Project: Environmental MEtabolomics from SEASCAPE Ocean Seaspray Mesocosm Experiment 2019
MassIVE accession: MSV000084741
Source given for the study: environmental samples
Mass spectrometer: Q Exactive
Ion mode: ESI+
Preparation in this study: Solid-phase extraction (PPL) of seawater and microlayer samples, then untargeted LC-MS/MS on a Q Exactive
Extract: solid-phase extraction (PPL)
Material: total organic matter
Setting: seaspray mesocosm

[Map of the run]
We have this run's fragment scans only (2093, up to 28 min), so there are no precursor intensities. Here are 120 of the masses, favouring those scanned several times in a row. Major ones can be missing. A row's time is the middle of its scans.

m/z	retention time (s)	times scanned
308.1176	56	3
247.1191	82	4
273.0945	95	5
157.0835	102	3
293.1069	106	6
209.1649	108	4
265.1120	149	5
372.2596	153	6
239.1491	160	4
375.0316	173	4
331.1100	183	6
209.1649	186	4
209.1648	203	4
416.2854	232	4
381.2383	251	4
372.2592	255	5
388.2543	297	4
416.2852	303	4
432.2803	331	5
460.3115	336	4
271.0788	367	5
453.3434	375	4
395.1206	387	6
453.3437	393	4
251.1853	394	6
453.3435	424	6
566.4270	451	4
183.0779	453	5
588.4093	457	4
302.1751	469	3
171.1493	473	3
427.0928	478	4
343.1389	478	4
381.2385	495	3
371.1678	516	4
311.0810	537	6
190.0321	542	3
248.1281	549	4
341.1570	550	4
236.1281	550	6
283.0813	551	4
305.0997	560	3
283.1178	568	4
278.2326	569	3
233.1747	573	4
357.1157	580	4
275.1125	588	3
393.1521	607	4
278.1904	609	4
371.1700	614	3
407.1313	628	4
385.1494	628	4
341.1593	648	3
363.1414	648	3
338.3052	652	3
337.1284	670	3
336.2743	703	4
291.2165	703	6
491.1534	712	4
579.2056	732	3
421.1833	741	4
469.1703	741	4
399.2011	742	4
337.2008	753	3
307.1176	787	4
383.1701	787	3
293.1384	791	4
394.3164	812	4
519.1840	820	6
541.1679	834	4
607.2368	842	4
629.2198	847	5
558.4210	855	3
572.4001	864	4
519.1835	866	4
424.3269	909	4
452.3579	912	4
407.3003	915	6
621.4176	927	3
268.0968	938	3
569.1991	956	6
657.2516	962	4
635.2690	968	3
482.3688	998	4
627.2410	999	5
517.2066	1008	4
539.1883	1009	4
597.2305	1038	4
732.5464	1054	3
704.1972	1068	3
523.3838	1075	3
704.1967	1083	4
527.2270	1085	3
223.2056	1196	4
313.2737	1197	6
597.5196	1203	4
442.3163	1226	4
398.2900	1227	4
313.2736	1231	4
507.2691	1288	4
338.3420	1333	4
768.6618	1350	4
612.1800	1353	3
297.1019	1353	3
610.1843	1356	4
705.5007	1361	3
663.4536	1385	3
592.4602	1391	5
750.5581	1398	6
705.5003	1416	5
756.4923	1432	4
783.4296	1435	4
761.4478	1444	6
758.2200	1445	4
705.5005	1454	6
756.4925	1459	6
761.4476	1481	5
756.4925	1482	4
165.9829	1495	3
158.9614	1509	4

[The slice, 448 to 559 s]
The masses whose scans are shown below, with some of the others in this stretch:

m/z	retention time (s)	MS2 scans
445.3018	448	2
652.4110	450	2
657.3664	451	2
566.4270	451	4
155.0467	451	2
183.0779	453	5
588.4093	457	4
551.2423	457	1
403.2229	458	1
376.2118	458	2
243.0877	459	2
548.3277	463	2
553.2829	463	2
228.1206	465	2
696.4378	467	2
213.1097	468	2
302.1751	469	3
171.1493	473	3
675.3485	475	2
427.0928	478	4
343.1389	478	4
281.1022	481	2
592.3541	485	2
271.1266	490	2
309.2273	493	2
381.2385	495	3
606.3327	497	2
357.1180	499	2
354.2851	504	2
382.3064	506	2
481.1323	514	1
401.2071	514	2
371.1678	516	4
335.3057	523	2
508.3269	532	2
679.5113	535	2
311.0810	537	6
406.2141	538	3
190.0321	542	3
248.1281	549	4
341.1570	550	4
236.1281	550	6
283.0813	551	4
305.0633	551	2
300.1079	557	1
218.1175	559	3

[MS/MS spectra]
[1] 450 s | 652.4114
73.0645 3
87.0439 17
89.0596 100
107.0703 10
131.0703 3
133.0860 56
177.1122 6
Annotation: Tentative: HO-PEG14-OH (C28H58O15, [M+NH4]+), OCCOCCOCCOCCOCCOCCOCCOCCOCCOCCOCCOCCOCCOCCO, or a close isomer.
Peaks:
  177.1122: C8H17O4+
  133.0860: C6H13O3+
  131.0703: C6H11O3+
  89.0596: C4H9O2+
  87.0439: C4H7O2+
  73.0645: C4H9O+

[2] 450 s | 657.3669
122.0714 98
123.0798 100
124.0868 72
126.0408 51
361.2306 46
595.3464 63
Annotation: Comes out with scan 1, and the two masses fit one molecule, C28H58O15, as [M+NH4]+ there and [M+Na]+ here. That would make the ion C28H58NaO15+.

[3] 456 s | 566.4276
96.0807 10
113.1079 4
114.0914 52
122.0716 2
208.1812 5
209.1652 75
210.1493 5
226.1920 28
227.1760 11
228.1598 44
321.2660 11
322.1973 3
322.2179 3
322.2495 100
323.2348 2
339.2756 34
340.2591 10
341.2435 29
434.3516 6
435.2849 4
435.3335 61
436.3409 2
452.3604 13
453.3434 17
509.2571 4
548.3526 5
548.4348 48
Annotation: Best ion formula, uncertain: C30H56N5O5+. (p = 0.64).
Peaks:
  453.3434: C24H45N4O4+ (loss of C6H11NO)
  435.3335: C24H43N4O3+ (loss of C6H13NO2)
  434.3516: C29H44N3+
  341.2435: C18H33N2O4+
  340.2591: C18H34N3O3+
  339.2756: C18H35N4O2+
  322.2495: C18H32N3O2+
  321.2660: C20H35NO2+•
  228.1598: C12H22NO3+
  227.1760: C12H23N2O2+
  226.1920: C12H24N3O+
  210.1493: C12H20NO2+
  209.1652: C12H21N2O+
  208.1812: C12H22N3+
  114.0914: C6H12NO+
  96.0807: C6H10N+
Candidates for C30H55N5O5 [M+H]+, with the chance of each:
  O=C1CCCCCNC(=O)CCCCCNC(=O)CCCCCNC(=O)CCCCCNC(=O)CCCCCN1 0.11
  N#CCCCCCNC(=O)CCCCCNC(=O)CCCCCNC(=O)CCCCCNC(=O)CCCCCO (in silico) 0.07
  none of these 0.82

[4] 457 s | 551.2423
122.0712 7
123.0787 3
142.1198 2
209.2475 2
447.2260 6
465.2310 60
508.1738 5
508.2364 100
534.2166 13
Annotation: Precursor loses NH3 to 534.2166, HNCO to 508.2364. Small ions: 122.0712 C6H8N3+. Ranked ion formulas (unconfirmed): C30H36ClN4O4+, score 0.12.

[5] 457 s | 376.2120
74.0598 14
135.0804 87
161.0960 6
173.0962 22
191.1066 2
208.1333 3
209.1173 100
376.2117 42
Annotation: Ion formula C21H30NO5+; adduct and structure open. (p = 1.00). Likely class: Benzene and substituted derivatives.
Peaks:
  376.2117: C21H30NO5+ precursor
  209.1173: C12H17O3+ (loss of C9H13NO2)
  173.0962: C12H13O+
  161.0960: C11H13O+
  135.0804: C9H11O+
  74.0598: C3H8NO+

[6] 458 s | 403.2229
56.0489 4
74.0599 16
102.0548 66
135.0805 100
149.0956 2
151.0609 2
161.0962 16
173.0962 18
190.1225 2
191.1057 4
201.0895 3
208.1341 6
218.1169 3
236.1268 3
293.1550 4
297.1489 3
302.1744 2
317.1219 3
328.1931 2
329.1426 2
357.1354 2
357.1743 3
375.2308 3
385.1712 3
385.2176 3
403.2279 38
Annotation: Likely formula C22H30N2O5 ([M+H]+, ion C22H31N2O5+). (p = 0.93). Likely class: Benzene and substituted derivatives.
Peaks:
  191.1057: C12H15O2+
  173.0962: C12H13O+
  161.0962: C11H13O+
  135.0805: C9H11O+
  102.0548: C4H8NO2+
  74.0599: C3H8NO+
Candidates for C22H30N2O5 [M+H]+, with the chance of each:
  CC(C)(c1ccc(OCC(O)CN)cc1)c1ccc(OCC(O)CNC=O)cc1 (in silico) 0.12
  none of these 0.88

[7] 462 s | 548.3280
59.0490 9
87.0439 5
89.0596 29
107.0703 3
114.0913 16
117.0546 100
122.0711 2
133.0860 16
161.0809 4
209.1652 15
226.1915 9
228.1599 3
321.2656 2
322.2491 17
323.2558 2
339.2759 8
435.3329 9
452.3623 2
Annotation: [M+NH4]+ of C23H46O13; a weak lead is COC(=O)COCCOCCOCCOCCOCCOCCOCCOCCOCCOCCO or something close to it. (p = 0.51).
Peaks:
  322.2491: C20H34O3+•
  161.0809: C7H13O4+
  133.0860: C6H13O3+
  117.0546: C5H9O3+
  89.0596: C4H9O2+
  87.0439: C4H7O2+
  59.0490: C3H7O+
Candidates for C23H46O13 [M+NH4]+, with the chance of each:
  COC(=O)COCCOCCOCCOCCOCCOCCOCCOCCOCCOCCO 0.38
  O=C(O)CCOCCOCCOCCOCCOCCOCCOCCOCCOCCOCCO 0.05
  none of these 0.57

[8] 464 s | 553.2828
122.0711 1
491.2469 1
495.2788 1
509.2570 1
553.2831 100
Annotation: Appears at about the same time as scan 7, and together they fit one molecule, C23H46O13, as [M+NH4]+ there and [M+Na]+ here. Tentatively COC(=O)COCCOCCOCCOCCOCCOCCOCCOCCOCCOCCO (C23H46O13, [M+Na]+). (p = 0.69). Likely class: Carboxylic acids and derivatives. This ion alone may not settle the call.
Peaks:
  553.2831: C23H46NaO13+ precursor
  509.2570: C21H42NaO12+ (loss of C2H4O)
  495.2788: C23H43O11+

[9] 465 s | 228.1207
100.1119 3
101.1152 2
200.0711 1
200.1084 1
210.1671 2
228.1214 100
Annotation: Ion formula C9H19NNaO4+; adduct and structure open. This ion alone may not settle the call.

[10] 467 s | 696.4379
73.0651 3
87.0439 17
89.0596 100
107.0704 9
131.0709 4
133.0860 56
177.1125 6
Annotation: [M+NH4]+ of C30H62O16, probably HO-PEG15-OH, OCCOCCOCCOCCOCCOCCOCCOCCOCCOCCOCCOCCOCCOCCOCCO. (p = 0.89). Likely class: Organooxygen compounds.
Peaks:
  177.1125: C8H17O4+ (piece *CCOCCOCCOCCO)
  133.0860: C6H13O3+ (piece *CCOCCOCCO)
  107.0704: C4H11O3+ (piece *OCCOCCO)
  89.0596: C4H9O2+ (piece *CCOCCO)
  87.0439: C4H7O2+
Candidates for C30H62O16 [M+NH4]+, with the chance of each:
  HO-PEG15-OH, OCCOCCOCCOCCOCCOCCOCCOCCOCCOCCOCCOCCOCCOCCOCCO 0.89
  none of these 0.11

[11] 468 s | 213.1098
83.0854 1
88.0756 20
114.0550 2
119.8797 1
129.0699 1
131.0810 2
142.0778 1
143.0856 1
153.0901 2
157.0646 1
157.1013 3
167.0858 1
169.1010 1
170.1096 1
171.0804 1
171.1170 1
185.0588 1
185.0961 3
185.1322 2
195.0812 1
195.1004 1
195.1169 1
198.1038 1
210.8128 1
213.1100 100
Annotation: Small ions: 88.0756 C4H10NO+.

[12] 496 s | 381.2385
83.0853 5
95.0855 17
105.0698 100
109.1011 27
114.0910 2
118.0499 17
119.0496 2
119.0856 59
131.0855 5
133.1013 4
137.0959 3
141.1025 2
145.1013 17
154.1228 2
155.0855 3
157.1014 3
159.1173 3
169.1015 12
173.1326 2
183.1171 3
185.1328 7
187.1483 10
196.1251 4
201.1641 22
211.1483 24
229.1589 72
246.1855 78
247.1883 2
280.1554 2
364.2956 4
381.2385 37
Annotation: Ion C20H33N2O5+; neutral C20H32N2O5, RDBE 6; structure open.
Peaks:
  381.2385: C20H33N2O5+ precursor
  246.1855: C16H24NO+ (loss of C4H9NO4)
  229.1589: C16H21O+ (loss of C4H12N2O4)
  201.1641: C15H21+ (loss of C5H12N2O5)
  187.1483: C14H19+ (loss of C6H14N2O5)
  185.1328: C14H17+ (loss of C6H16N2O5)
  169.1015: C13H13+
  145.1013: C11H13+
  131.0855: C10H11+
  119.0856: C9H11+
  118.0499: C4H8NO3+
  109.1011: C8H13+
  105.0698: C8H9+
  95.0855: C7H11+
  83.0853: C6H11+

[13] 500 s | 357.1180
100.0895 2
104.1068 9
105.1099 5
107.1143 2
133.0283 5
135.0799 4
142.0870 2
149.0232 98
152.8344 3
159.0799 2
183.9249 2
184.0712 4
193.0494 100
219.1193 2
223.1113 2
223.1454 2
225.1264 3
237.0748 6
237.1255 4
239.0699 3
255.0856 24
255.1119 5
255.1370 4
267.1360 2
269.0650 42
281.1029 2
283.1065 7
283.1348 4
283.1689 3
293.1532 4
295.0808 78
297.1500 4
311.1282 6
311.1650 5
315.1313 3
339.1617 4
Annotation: Likely formula C16H20O9 ([M+H]+, ion C16H21O9+). (p = 0.96). Likely class: Benzene and substituted derivatives.
Peaks:
  295.0808: C14H15O7+ (loss of C2H6O2)
  269.0650: C12H13O7+ (loss of C4H8O2)
  255.0856: C12H15O6+ (loss of C4H6O3)
  237.0748: C12H13O5+ (loss of C4H8O4)
  193.0494: C10H9O4+ (loss of C6H12O5)
  149.0232: C8H5O3+
  133.0283: C8H5O2+

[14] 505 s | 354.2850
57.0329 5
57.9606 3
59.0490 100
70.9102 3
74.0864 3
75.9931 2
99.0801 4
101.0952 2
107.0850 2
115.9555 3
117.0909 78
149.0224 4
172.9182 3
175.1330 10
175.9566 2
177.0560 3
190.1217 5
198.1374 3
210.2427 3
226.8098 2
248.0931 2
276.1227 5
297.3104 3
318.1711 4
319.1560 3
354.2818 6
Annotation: Likely formula C17H36O6 ([M+NH4]+, ion C17H40NO6+). (p = 0.95). Likely class: Organooxygen compounds.
Peaks:
  354.2818: C17H40NO6+ precursor
  175.1330: C9H19O3+
  117.0909: C6H13O2+
  99.0801: C6H11O+
  59.0490: C3H7O+
  57.0329: C3H5O+
Candidates for C17H36O6 [M+NH4]+, with the chance of each:
  CCOC(C)COC(C)COC(C)COC(C)COC(C)CO 0.21
  CCOCC(C)OCC(C)OCC(C)OCC(C)OCC(C)O 0.13
  none of these 0.66

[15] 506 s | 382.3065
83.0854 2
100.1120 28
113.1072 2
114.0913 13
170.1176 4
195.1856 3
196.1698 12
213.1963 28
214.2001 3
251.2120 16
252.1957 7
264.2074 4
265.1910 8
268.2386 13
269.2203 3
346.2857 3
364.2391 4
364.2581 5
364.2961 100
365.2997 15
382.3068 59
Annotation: Ion formula C21H40N3O3+; adduct and structure open. (p = 0.99). Likely class: Lactams.
Peaks:
  382.3068: C21H40N3O3+ precursor
  364.2961: C21H38N3O2+ (loss of H2O)
  268.2386: C15H30N3O+ (loss of C6H10O2)
  265.1910: C15H25N2O2+ (loss of C6H15NO)
  252.1957: C15H26NO2+ (loss of C6H14N2O)
  251.2120: C15H27N2O+ (loss of C6H13NO2)
  213.1963: C12H25N2O+ (loss of C9H15NO2)
  196.1698: C12H22NO+ (loss of C9H18N2O2)
  170.1176: C9H16NO2+
  114.0913: C6H12NO+
  100.1120: C6H14N+

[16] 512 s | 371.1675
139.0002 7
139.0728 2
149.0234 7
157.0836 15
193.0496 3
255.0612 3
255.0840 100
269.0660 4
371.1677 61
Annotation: Likely formula C16H28O8 ([M+Na]+, ion C16H28NaO8+). (p = 0.97).
Peaks:
  371.1677: C16H28NaO8+ precursor
  255.0840: C10H16NaO6+ (loss of C6H12O2)
  157.0836: C6H14NaO3+
  149.0234: C8H5O3+
  139.0002: C4H4NaO4+
Candidates for C16H28O8 [M+Na]+, with the chance of each:
  CCC(CO)(CO)COC(=O)C=CC(=O)OCC(CC)(CO)CO (in silico) 0.09
  bis(2,6-dihydroxyhexyl) but-2-enedioate, O=C(C=CC(=O)OCC(O)CCCCO)OCC(O)CCCCO 0.08
  bis(1,3-dimethoxy-2-methylpropan-2-yl) (Z)-but-2-enedioate, COCC(C)(COC)OC(=O)C=CC(=O)OC(C)(COC)COC 0.03
  none of these 0.80

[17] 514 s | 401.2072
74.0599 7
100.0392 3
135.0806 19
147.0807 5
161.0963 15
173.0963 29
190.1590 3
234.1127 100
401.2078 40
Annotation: Likely formula C22H28N2O5 ([M+H]+, ion C22H29N2O5+). (p = 0.88).
Peaks:
  401.2078: C22H29N2O5+ precursor
  234.1127: C13H16NO3+ (loss of C9H13NO2)
  173.0963: C12H13O+
  161.0963: C11H13O+
  147.0807: C10H11O+
  135.0806: C9H11O+
  74.0599: C3H8NO+
Candidates for C22H28N2O5 [M+H]+, with the chance of each:
  CC(Cc1ccc(OCC2CNC(=O)O2)cc1)NCC(O)COc1ccccc1 (in silico) 0.20
  none of these 0.80

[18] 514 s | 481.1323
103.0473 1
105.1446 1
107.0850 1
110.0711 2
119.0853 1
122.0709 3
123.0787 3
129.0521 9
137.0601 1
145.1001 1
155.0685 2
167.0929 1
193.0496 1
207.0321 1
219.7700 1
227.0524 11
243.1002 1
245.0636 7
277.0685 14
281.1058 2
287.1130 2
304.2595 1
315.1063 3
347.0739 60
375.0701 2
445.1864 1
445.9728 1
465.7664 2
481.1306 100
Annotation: Small ions: 122.0709 C6H8N3+. Ranked ion formulas (unconfirmed): C19H25N6O5S2+, score 0.18.

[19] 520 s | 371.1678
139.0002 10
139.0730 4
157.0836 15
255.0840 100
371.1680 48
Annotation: Likely formula C16H28O8 ([M+Na]+, ion C16H28NaO8+). (p = 0.98).
Peaks:
  371.1680: C16H28NaO8+ precursor
  255.0840: C10H16NaO6+ (loss of C6H12O2)
  157.0836: C6H14NaO3+
  139.0730: C6H12NaO2+
  139.0002: C4H4NaO4+
Candidates for C16H28O8 [M+Na]+, with the chance of each:
  CCC(CO)(CO)COC(=O)C=CC(=O)OCC(CC)(CO)CO (in silico) 0.09
  bis(2,6-dihydroxyhexyl) but-2-enedioate, O=C(C=CC(=O)OCC(O)CCCCO)OCC(O)CCCCO 0.08
  bis(1,3-dimethoxy-2-methylpropan-2-yl) (Z)-but-2-enedioate, COCC(C)(COC)OC(=O)C=CC(=O)OC(C)(COC)COC 0.03
  none of these 0.80

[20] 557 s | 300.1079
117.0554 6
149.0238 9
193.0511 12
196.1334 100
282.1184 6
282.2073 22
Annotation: Ion formula C13H18NO7+; adduct and structure open. This ion alone may not settle the call. (p = 0.92).
Peaks:
  149.0238: C8H5O3+ (loss of C5H13NO4)
  117.0554: C5H9O3+ (loss of C8H9NO4)

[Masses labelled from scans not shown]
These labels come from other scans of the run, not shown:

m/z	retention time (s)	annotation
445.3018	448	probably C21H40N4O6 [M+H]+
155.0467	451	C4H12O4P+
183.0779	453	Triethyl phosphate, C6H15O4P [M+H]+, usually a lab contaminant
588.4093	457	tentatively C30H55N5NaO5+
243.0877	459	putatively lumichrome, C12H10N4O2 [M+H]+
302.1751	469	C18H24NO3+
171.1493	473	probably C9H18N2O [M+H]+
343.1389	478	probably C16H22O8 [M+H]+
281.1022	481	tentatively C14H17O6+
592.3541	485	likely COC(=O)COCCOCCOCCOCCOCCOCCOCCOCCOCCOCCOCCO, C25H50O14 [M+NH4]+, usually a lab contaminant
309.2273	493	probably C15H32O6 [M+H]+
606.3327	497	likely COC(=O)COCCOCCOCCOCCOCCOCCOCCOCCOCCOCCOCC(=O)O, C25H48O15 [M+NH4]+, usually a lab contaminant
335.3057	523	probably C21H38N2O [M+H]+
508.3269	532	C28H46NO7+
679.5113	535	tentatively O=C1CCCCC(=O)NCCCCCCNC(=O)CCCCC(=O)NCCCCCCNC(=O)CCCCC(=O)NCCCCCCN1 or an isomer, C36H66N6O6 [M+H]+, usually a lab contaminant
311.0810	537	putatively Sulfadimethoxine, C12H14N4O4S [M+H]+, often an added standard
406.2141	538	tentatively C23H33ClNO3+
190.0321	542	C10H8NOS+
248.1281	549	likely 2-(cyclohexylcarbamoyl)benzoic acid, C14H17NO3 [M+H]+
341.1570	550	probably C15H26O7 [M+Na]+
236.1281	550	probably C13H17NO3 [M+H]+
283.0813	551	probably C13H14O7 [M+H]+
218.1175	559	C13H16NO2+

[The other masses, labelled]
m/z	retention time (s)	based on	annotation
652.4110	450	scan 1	tentatively HO-PEG14-OH or an isomer, C28H58O15 [M+NH4]+, usually a lab contaminant
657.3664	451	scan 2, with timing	probably [M+Na]+ of the molecule that gives 652.4110 (tentatively HO-PEG14-OH or an isomer), usually a lab contaminant
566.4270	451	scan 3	tentatively C30H56N5O5+
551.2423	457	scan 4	not assigned
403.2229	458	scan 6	probably C22H30N2O5 [M+H]+
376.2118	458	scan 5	C21H30NO5+
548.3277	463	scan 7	tentatively COC(=O)COCCOCCOCCOCCOCCOCCOCCOCCOCCOCCO or an isomer, C23H46O13 [M+NH4]+, usually a lab contaminant
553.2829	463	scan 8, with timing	probably [M+Na]+ of the molecule that gives 548.3277 (tentatively COC(=O)COCCOCCOCCOCCOCCOCCOCCOCCOCCOCCO or an isomer), usually a lab contaminant
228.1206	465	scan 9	probably C9H19NNaO4+
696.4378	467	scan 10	likely HO-PEG15-OH, C30H62O16 [M+NH4]+, usually a lab contaminant
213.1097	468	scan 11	not assigned
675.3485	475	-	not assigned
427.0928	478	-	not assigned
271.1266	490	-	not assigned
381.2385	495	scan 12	C20H33N2O5+
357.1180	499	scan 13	probably C16H20O9 [M+H]+
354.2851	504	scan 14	probably C17H36O6 [M+NH4]+
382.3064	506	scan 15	C21H40N3O3+
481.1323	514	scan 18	not assigned
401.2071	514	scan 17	probably C22H28N2O5 [M+H]+
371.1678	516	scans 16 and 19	probably C16H28O8 [M+Na]+
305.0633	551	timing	probably [M+Na]+ of the molecule that gives 283.0813 (C13H14O7)
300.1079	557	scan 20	probably C13H18NO7+

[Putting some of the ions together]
- At 450 s, 2 masses probably come from one molecule, tentatively HO-PEG14-OH or an isomer (C28H58O15), usually a lab contaminant: 652.4110 [M+NH4]+ and 657.3664 [M+Na]+.
- At 463 s, 2 masses probably come from one molecule, tentatively COC(=O)COCCOCCOCCOCCOCCOCCOCCOCCOCCOCCO or an isomer (C23H46O13), usually a lab contaminant: 548.3277 [M+NH4]+ and 553.2829 [M+Na]+.
- At 551 s, 2 masses probably come from one molecule, C13H14O7: 283.0813 [M+H]+ and 305.0633 [M+Na]+.